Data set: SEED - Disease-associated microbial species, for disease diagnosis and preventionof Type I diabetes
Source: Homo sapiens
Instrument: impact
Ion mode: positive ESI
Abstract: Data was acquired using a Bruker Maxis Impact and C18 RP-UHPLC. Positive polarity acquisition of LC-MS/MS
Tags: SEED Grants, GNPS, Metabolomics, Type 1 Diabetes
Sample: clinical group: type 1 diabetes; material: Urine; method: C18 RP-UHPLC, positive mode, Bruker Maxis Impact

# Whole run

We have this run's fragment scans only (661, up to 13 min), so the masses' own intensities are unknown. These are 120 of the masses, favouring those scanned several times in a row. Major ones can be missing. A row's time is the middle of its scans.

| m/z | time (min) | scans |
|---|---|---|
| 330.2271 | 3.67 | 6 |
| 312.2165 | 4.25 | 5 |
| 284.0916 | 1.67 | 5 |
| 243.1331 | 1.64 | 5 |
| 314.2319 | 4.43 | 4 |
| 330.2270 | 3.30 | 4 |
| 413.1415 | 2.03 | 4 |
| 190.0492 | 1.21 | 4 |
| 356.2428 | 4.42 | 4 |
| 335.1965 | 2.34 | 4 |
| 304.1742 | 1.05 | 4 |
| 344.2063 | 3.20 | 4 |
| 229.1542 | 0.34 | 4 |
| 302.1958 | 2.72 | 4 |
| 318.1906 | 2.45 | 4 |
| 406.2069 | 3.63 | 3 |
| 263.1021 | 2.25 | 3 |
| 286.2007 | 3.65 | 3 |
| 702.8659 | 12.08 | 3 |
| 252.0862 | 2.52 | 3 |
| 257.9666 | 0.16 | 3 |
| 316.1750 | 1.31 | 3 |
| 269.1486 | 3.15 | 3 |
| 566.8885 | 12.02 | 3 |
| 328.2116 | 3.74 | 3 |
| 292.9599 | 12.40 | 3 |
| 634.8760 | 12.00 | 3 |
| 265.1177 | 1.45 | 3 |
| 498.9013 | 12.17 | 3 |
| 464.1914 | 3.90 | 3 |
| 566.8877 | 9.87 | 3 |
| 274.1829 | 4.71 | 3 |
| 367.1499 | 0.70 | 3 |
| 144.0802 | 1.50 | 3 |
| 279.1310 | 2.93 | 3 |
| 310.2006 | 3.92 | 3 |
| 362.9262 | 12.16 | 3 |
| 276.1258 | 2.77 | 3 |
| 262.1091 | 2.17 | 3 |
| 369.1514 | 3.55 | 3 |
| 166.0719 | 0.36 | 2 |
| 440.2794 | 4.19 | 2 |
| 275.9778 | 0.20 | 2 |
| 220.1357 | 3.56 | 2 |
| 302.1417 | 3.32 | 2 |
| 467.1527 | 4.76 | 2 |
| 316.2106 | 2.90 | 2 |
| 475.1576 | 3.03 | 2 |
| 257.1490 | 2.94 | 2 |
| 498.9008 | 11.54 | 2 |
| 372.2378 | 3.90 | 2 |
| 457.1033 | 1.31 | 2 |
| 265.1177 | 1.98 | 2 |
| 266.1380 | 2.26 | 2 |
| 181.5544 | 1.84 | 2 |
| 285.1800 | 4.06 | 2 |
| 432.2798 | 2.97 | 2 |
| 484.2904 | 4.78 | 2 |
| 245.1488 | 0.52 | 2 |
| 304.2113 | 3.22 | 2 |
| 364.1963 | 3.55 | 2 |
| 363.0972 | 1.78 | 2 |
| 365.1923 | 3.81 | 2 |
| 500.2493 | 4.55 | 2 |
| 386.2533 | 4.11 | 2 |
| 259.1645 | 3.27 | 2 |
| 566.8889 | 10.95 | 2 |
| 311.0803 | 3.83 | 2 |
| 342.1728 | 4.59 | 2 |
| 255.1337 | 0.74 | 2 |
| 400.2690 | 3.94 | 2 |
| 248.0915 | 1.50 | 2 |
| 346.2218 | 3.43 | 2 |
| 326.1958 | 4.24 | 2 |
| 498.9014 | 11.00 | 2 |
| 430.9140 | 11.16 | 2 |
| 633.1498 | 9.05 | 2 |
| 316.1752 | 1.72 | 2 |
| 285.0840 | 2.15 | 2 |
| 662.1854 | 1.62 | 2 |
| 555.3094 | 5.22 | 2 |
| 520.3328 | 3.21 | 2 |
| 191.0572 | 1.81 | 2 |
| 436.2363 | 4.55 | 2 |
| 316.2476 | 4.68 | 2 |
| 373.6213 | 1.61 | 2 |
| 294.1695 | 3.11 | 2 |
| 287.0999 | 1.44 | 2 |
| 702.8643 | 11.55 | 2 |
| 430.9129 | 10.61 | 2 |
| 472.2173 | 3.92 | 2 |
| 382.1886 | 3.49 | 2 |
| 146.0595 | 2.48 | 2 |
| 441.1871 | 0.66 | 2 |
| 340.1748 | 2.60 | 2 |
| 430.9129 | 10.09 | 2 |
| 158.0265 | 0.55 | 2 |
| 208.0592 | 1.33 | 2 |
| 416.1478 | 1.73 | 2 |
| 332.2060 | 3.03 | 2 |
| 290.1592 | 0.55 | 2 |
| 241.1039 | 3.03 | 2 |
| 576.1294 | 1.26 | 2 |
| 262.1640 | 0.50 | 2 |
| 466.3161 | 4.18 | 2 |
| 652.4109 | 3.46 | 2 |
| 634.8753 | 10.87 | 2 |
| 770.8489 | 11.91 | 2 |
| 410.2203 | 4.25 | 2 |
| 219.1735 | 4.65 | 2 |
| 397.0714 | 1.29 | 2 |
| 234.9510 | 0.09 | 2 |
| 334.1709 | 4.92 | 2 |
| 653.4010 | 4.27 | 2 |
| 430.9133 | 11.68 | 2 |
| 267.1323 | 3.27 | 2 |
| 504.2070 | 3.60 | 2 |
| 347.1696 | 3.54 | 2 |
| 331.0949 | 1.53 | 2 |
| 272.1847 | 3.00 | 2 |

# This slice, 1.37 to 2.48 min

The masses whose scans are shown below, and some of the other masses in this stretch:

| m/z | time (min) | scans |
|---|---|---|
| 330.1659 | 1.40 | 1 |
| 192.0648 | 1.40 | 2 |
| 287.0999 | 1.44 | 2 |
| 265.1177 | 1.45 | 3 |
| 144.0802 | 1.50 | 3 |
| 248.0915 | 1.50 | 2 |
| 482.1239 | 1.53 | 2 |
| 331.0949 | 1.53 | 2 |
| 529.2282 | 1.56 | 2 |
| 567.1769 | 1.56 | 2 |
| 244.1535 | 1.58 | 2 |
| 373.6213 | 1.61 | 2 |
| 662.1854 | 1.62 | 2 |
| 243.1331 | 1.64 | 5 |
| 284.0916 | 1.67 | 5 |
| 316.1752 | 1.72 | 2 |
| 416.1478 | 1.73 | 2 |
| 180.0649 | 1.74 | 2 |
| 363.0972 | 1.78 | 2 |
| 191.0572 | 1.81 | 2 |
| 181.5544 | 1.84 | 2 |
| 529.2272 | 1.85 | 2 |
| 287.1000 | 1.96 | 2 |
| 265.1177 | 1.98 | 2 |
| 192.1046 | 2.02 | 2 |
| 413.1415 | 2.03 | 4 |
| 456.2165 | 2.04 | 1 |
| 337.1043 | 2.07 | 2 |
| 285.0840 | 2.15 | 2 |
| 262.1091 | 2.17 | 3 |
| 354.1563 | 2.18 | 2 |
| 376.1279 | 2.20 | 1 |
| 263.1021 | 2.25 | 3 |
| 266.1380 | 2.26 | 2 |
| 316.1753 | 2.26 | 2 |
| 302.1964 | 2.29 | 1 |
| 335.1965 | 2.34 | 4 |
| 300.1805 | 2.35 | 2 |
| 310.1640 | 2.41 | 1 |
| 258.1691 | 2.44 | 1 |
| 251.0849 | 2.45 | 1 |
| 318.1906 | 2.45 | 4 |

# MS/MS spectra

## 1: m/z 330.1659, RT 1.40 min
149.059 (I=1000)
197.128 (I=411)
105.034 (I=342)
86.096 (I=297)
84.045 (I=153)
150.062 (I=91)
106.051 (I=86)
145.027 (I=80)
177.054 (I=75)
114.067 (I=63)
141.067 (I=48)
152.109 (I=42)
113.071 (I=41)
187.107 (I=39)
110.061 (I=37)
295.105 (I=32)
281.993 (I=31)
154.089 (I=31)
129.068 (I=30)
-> Tentative formulas, best first: C14H24N3O6+ 0.27. By mass alone: 86.096 C5H12N+, 84.045 C4H6NO+.

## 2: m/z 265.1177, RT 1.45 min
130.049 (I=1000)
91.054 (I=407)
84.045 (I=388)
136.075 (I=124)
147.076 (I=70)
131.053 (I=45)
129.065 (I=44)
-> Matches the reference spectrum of Phenylacetylglutamine. Formula C13H16N2O4, ion [M+H]+, structure NC(=O)CCC(NC(=O)Cc1ccccc1)C(=O)O.
Peaks:
147.076 C5H11N2O3+
136.075 C8H10NO+
130.049 C5H8NO3+
129.065 C5H9N2O2+
91.054 C7H7+ benzyl/tropylium
84.045 C4H6NO+

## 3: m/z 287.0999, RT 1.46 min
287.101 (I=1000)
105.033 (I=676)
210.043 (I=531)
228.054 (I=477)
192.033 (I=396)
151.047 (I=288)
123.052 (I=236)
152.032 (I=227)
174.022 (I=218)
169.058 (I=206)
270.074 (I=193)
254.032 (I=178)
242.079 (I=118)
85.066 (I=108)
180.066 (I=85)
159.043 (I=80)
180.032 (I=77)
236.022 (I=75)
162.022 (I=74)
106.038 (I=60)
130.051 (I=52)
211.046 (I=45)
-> Appears at about the same time as scan 2, and the two masses fit one molecule, C13H16N2O4, as [M+H]+ there and [M+Na]+ here. [M+Na]+ of C13H16N2O4, probably Phenylacetylglutamine, NC(=O)CCC(NC(=O)Cc1ccccc1)C(=O)O.

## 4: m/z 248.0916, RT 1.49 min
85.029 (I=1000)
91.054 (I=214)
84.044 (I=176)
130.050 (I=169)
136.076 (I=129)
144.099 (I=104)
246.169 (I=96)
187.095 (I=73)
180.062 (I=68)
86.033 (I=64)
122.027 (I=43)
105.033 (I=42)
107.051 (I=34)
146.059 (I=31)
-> Likely formula C13H13NO4 ([M+H]+, ion C13H14NO4+). (p = 0.73).
Peaks:
136.076 C8H10NO+
130.050 C5H8NO3+
105.033 C7H5O+
91.054 C7H7+
85.029 C4H5O2+
84.044 C4H6NO+

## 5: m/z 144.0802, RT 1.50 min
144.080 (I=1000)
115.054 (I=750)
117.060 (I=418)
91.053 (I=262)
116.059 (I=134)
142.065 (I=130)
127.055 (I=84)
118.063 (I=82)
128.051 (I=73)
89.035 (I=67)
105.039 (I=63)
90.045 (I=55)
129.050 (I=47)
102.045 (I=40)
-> By mass alone: 142.065 C10H8N+, 115.054 C9H7+, 91.053 C7H7+.

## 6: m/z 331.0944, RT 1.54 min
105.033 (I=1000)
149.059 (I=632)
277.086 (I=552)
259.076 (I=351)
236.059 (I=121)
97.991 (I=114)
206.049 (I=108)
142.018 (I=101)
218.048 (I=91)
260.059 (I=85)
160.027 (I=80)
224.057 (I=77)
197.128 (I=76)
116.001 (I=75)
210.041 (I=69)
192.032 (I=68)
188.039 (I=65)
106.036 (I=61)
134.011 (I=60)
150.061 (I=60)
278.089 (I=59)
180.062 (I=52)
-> Probably not a sample metabolite as such: calcium adduct ion, CaC12H21NO7+. (p = 0.54)

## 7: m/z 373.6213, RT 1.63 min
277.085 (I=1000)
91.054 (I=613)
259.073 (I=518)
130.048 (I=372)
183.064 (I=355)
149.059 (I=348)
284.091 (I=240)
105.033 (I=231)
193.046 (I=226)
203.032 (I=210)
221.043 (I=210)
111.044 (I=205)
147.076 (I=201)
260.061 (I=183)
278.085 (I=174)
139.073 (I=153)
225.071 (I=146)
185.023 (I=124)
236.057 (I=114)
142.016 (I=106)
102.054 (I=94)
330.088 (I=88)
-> By mass alone: 102.054 C4H8NO2+, 91.054 C7H7+.

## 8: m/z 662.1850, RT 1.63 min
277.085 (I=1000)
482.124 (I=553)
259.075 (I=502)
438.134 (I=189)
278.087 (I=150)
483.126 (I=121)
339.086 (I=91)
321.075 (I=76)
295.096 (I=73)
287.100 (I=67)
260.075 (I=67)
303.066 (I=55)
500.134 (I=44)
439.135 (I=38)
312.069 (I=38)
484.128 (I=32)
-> Tentative formulas, best first: C34H32NO13+ 0.16. Precursor loses C6H12O6 to 482.124.

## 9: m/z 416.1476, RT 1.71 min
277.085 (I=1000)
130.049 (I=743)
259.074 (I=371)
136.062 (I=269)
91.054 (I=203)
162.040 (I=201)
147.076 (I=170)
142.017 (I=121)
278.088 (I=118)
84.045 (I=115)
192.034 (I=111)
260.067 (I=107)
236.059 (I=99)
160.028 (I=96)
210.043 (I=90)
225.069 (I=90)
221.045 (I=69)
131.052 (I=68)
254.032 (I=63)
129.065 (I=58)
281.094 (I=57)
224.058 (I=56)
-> By mass alone: 130.049 C5H8NO3+, 129.065 C5H9N2O2+, 91.054 C7H7+, 84.045 C4H6NO+.

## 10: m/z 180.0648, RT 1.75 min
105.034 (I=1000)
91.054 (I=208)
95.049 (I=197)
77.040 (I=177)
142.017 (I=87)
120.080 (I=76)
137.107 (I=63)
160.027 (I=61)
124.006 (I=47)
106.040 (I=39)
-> Ion formula C9H10NO3+; adduct and structure open. A better scan would help confirm this.

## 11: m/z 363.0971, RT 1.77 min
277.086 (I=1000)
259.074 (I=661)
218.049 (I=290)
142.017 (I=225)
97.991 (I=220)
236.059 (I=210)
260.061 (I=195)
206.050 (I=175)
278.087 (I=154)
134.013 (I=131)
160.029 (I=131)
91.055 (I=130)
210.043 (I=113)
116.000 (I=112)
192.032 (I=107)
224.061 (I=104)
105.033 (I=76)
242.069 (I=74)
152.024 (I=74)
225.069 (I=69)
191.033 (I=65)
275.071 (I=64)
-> Probably not a sample metabolite as such: calcium adduct ion, CaC14H19N4O5+. (p = 0.53)

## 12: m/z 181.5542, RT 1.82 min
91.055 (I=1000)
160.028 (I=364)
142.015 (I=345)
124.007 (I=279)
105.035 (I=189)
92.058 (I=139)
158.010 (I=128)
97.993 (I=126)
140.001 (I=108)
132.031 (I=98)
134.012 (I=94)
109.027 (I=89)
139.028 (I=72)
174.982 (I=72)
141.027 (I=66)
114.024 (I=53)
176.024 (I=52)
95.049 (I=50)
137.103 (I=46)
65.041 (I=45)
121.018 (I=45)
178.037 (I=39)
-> No annotation.

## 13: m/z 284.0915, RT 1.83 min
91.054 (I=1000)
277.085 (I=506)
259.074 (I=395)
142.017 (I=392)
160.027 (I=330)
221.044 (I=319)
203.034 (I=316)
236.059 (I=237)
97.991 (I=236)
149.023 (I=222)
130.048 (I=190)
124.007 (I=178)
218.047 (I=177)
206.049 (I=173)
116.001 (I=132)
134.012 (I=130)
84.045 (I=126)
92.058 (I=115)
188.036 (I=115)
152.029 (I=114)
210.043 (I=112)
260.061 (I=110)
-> By mass alone: 91.054 C7H7+, 84.045 C4H6NO+.

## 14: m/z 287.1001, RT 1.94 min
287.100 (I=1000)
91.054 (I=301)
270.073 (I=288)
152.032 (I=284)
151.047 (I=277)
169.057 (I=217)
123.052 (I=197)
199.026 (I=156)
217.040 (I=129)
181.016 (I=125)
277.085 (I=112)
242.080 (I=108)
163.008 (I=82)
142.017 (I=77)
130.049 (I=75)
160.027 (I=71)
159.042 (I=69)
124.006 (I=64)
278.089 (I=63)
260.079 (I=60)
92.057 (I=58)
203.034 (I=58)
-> [M+Na]+ of C13H16N2O4, probably Phenylacetylglutamine, NC(=O)CCC(NC(=O)Cc1ccccc1)C(=O)O. (p = 0.89).
Peaks:
287.100 C13H16N2NaO4+ (precursor)
270.073 C13H13NNaO4+ (NH3 lost)
203.034 C11H7O4+
169.057 C5H10N2NaO3+
159.042 C8H8NaO2+
152.032 C5H7NNaO3+
151.047 C5H8N2NaO2+
130.049 C5H8NO3+
123.052 C4H8N2NaO+
91.054 C7H7+ benzyl/tropylium
Chance of each structure for C13H16N2O4 [M+Na]+:
Phenylacetylglutamine, NC(=O)CCC(NC(=O)Cc1ccccc1)C(=O)O, p=89%
not listed, p=11%

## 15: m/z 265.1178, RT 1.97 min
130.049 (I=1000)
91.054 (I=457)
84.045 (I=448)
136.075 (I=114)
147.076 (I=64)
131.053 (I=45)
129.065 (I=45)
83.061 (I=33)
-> Comes out with scan 14, and the two masses fit one molecule, C13H16N2O4, as [M+Na]+ there and [M+H]+ here. C13H16N2O4, seen as [M+H]+. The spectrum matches Phenylacetylglutamine, C(=O)(Cc1ccccc1)NC(CCC(N)=O)C(=O)O (MSI level 2).
Peaks:
147.076 C5H11N2O3+
136.075 C8H10NO+
130.049 C5H8NO3+
129.065 C5H9N2O2+
91.054 C7H7+ benzyl/tropylium
84.045 C4H6NO+
83.061 C4H7N2+

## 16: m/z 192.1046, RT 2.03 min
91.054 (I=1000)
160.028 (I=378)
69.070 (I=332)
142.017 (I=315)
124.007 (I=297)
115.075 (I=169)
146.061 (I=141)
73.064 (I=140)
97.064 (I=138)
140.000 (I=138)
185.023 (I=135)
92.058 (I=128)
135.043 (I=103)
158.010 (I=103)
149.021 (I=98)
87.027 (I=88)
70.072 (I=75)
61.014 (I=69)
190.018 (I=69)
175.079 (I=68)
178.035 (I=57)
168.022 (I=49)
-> Ion formula C8H18NO2S+; adduct and structure open. A better scan would help confirm this. (p = 0.91).
Peaks:
175.079 C8H15O2S+ (NH3 lost)
115.075 C6H11O2+ (C2H7NS lost)
97.064 C6H9O+
91.054 C7H7+
73.064 C4H9O+
69.070 C5H9+

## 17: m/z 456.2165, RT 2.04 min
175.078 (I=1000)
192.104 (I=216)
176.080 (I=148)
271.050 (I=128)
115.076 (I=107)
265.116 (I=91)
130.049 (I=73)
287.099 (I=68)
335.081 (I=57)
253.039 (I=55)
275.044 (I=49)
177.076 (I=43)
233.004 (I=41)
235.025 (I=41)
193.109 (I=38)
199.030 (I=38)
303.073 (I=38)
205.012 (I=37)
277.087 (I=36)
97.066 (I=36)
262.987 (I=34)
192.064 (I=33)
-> By mass alone: 130.049 C5H8NO3+, 115.076 C6H11O2+.

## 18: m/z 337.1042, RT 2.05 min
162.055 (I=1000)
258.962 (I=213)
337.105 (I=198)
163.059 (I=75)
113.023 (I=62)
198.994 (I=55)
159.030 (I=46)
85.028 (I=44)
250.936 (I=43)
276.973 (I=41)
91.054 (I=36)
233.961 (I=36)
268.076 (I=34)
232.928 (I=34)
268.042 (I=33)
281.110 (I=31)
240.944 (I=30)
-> Best ion formula, uncertain: C18H18NaO5+. This ion alone may not settle the call. Much of the strong signal is not assigned to this ion.

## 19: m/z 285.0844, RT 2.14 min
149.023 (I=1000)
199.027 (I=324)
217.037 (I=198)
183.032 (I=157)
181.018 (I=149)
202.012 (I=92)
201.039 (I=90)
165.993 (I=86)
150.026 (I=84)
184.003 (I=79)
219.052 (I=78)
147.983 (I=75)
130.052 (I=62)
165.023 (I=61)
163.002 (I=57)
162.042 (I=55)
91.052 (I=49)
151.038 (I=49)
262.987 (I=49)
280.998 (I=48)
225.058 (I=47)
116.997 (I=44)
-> Likely formula C13H14N2O4 ([M+Na]+, ion C13H14N2NaO4+). This ion alone may not settle the call. (p = 0.83).
Peaks:
151.038 C8H7O3+
149.023 C8H5O3+

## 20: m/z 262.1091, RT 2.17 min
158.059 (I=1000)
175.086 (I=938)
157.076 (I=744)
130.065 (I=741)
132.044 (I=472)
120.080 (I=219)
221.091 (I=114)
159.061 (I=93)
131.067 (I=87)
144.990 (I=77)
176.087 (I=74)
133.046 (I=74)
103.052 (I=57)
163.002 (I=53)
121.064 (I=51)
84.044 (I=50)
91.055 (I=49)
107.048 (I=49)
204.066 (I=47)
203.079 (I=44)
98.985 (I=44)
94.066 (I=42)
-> Tentative formulas, best first: C14H17ClN3+ 0.30. By mass alone: 157.076 C10H9N2+, 130.065 C9H8N+, 120.080 C8H10N+, 84.044 C4H6NO+.

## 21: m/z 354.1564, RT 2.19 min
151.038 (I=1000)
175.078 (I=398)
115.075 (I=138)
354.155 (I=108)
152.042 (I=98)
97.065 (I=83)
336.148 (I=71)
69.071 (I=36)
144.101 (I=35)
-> Best ion formula, uncertain: C14H28NO7S+. A better scan would help confirm this. (p = 0.71).
Peaks:
354.155 C14H28NO7S+ (precursor)
336.148 C14H26NO6S+ (H2O lost)
175.078 C8H15O2S+
151.038 C8H7O3+
115.075 C6H11O2+
97.065 C6H9O+

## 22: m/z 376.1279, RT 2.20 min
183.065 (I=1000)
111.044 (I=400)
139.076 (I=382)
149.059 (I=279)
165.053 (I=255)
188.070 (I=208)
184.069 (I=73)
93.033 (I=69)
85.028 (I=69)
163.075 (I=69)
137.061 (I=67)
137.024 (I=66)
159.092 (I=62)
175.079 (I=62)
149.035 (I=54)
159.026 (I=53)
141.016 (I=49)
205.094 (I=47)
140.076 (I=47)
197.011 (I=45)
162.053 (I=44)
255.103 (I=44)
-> By mass alone: 139.076 C8H11O2+, 85.028 C4H5O2+.

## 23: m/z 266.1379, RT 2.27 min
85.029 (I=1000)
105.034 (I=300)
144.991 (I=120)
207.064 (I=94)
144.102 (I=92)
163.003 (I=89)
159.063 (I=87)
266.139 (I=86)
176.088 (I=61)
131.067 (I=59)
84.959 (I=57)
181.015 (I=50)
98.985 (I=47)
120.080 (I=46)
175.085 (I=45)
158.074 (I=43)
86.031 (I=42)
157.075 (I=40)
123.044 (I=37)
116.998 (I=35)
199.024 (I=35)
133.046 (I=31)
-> Best ion formula, uncertain: C14H20NO4+. A better scan would help confirm this. (p = 0.87).
Peaks:
266.139 C14H20NO4+ (precursor)
207.064 C11H11O4+ (C3H9N lost)
144.102 C7H14NO2+
120.080 C8H10N+
105.034 C7H5O+
85.029 C4H5O2+

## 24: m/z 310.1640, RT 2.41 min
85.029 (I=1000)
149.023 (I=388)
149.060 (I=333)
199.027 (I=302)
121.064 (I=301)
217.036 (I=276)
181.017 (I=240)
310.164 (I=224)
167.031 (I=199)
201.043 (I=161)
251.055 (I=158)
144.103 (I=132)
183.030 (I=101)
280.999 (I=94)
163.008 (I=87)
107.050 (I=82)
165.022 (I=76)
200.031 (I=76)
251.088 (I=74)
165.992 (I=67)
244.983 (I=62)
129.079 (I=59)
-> Ion formula C16H24NO5+; adduct and structure open. (p = 0.99).
Peaks:
310.164 C16H24NO5+ (precursor)
149.060 C9H9O2+
149.023 C8H5O3+
121.064 C8H9O+
107.050 C7H7O+
85.029 C4H5O2+

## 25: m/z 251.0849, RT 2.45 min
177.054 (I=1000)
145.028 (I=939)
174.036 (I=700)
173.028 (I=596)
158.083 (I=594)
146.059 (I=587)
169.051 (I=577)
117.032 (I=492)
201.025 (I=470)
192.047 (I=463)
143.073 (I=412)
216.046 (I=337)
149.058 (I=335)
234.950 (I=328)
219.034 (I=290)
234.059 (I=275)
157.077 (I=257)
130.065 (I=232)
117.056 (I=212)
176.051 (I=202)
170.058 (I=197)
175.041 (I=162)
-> Precursor loses NH3 to 234.059. By mass alone: 130.065 C9H8N+.

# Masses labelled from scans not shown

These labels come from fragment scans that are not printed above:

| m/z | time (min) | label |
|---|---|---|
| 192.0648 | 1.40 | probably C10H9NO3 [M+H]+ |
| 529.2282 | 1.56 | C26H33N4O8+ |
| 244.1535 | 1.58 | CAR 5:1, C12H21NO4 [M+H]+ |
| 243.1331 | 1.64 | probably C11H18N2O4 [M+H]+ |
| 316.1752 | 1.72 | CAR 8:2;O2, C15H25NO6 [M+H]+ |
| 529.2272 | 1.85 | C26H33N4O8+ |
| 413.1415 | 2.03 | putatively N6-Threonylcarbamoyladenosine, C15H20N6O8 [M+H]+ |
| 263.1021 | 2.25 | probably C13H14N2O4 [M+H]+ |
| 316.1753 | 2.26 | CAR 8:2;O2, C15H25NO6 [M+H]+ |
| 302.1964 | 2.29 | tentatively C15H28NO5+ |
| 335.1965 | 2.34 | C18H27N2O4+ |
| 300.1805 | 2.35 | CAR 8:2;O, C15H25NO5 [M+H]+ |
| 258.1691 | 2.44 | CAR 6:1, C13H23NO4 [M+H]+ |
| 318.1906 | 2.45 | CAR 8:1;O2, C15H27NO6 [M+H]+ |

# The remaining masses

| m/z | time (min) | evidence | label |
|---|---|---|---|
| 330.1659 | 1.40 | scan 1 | not assigned |
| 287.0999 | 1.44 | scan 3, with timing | probably [M+Na]+ of the molecule that gives 265.1177 (putatively Phenylacetylglutamine) |
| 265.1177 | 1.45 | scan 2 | putatively Phenylacetylglutamine, C13H16N2O4 [M+H]+ |
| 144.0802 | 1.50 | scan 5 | not assigned |
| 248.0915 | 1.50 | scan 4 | probably C13H13NO4 [M+H]+ |
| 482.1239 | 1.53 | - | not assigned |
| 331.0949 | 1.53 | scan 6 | probably a calcium adduct ion |
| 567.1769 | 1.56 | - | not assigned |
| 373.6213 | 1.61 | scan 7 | not assigned |
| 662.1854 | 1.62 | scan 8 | not assigned |
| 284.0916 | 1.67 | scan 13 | not assigned |
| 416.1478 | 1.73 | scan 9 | not assigned |
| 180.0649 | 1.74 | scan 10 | probably C9H10NO3+ |
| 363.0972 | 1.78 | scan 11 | probably a calcium adduct ion |
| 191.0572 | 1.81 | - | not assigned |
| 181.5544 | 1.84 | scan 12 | not assigned |
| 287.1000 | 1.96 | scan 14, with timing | probably [M+Na]+ of the molecule that gives 265.1177 (putatively Phenylacetylglutamine) |
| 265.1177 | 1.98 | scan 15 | putatively Phenylacetylglutamine, C13H16N2O4 [M+H]+ |
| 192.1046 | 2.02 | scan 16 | probably C8H18NO2S+ |
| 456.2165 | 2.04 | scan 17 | not assigned |
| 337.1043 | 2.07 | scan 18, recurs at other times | tentatively C18H18NaO5+ (the spectrum may be mixed) (perhaps background, or a peak's tail) |
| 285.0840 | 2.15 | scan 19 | probably C13H14N2O4 [M+Na]+ |
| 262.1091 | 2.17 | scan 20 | not assigned |
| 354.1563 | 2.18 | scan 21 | tentatively C14H28NO7S+ |
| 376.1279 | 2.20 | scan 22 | not assigned |
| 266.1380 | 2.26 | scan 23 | tentatively C14H20NO4+ |
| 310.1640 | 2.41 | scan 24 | C16H24NO5+ |
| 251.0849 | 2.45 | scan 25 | not assigned |

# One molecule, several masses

- At 1.45 min, 2 masses probably come from one molecule, putatively Phenylacetylglutamine (C13H16N2O4): 265.1177 [M+H]+ and 287.0999 [M+Na]+.
- At 1.98 min, 2 masses probably come from one molecule, putatively Phenylacetylglutamine (C13H16N2O4): 265.1177 [M+H]+ and 287.1000 [M+Na]+.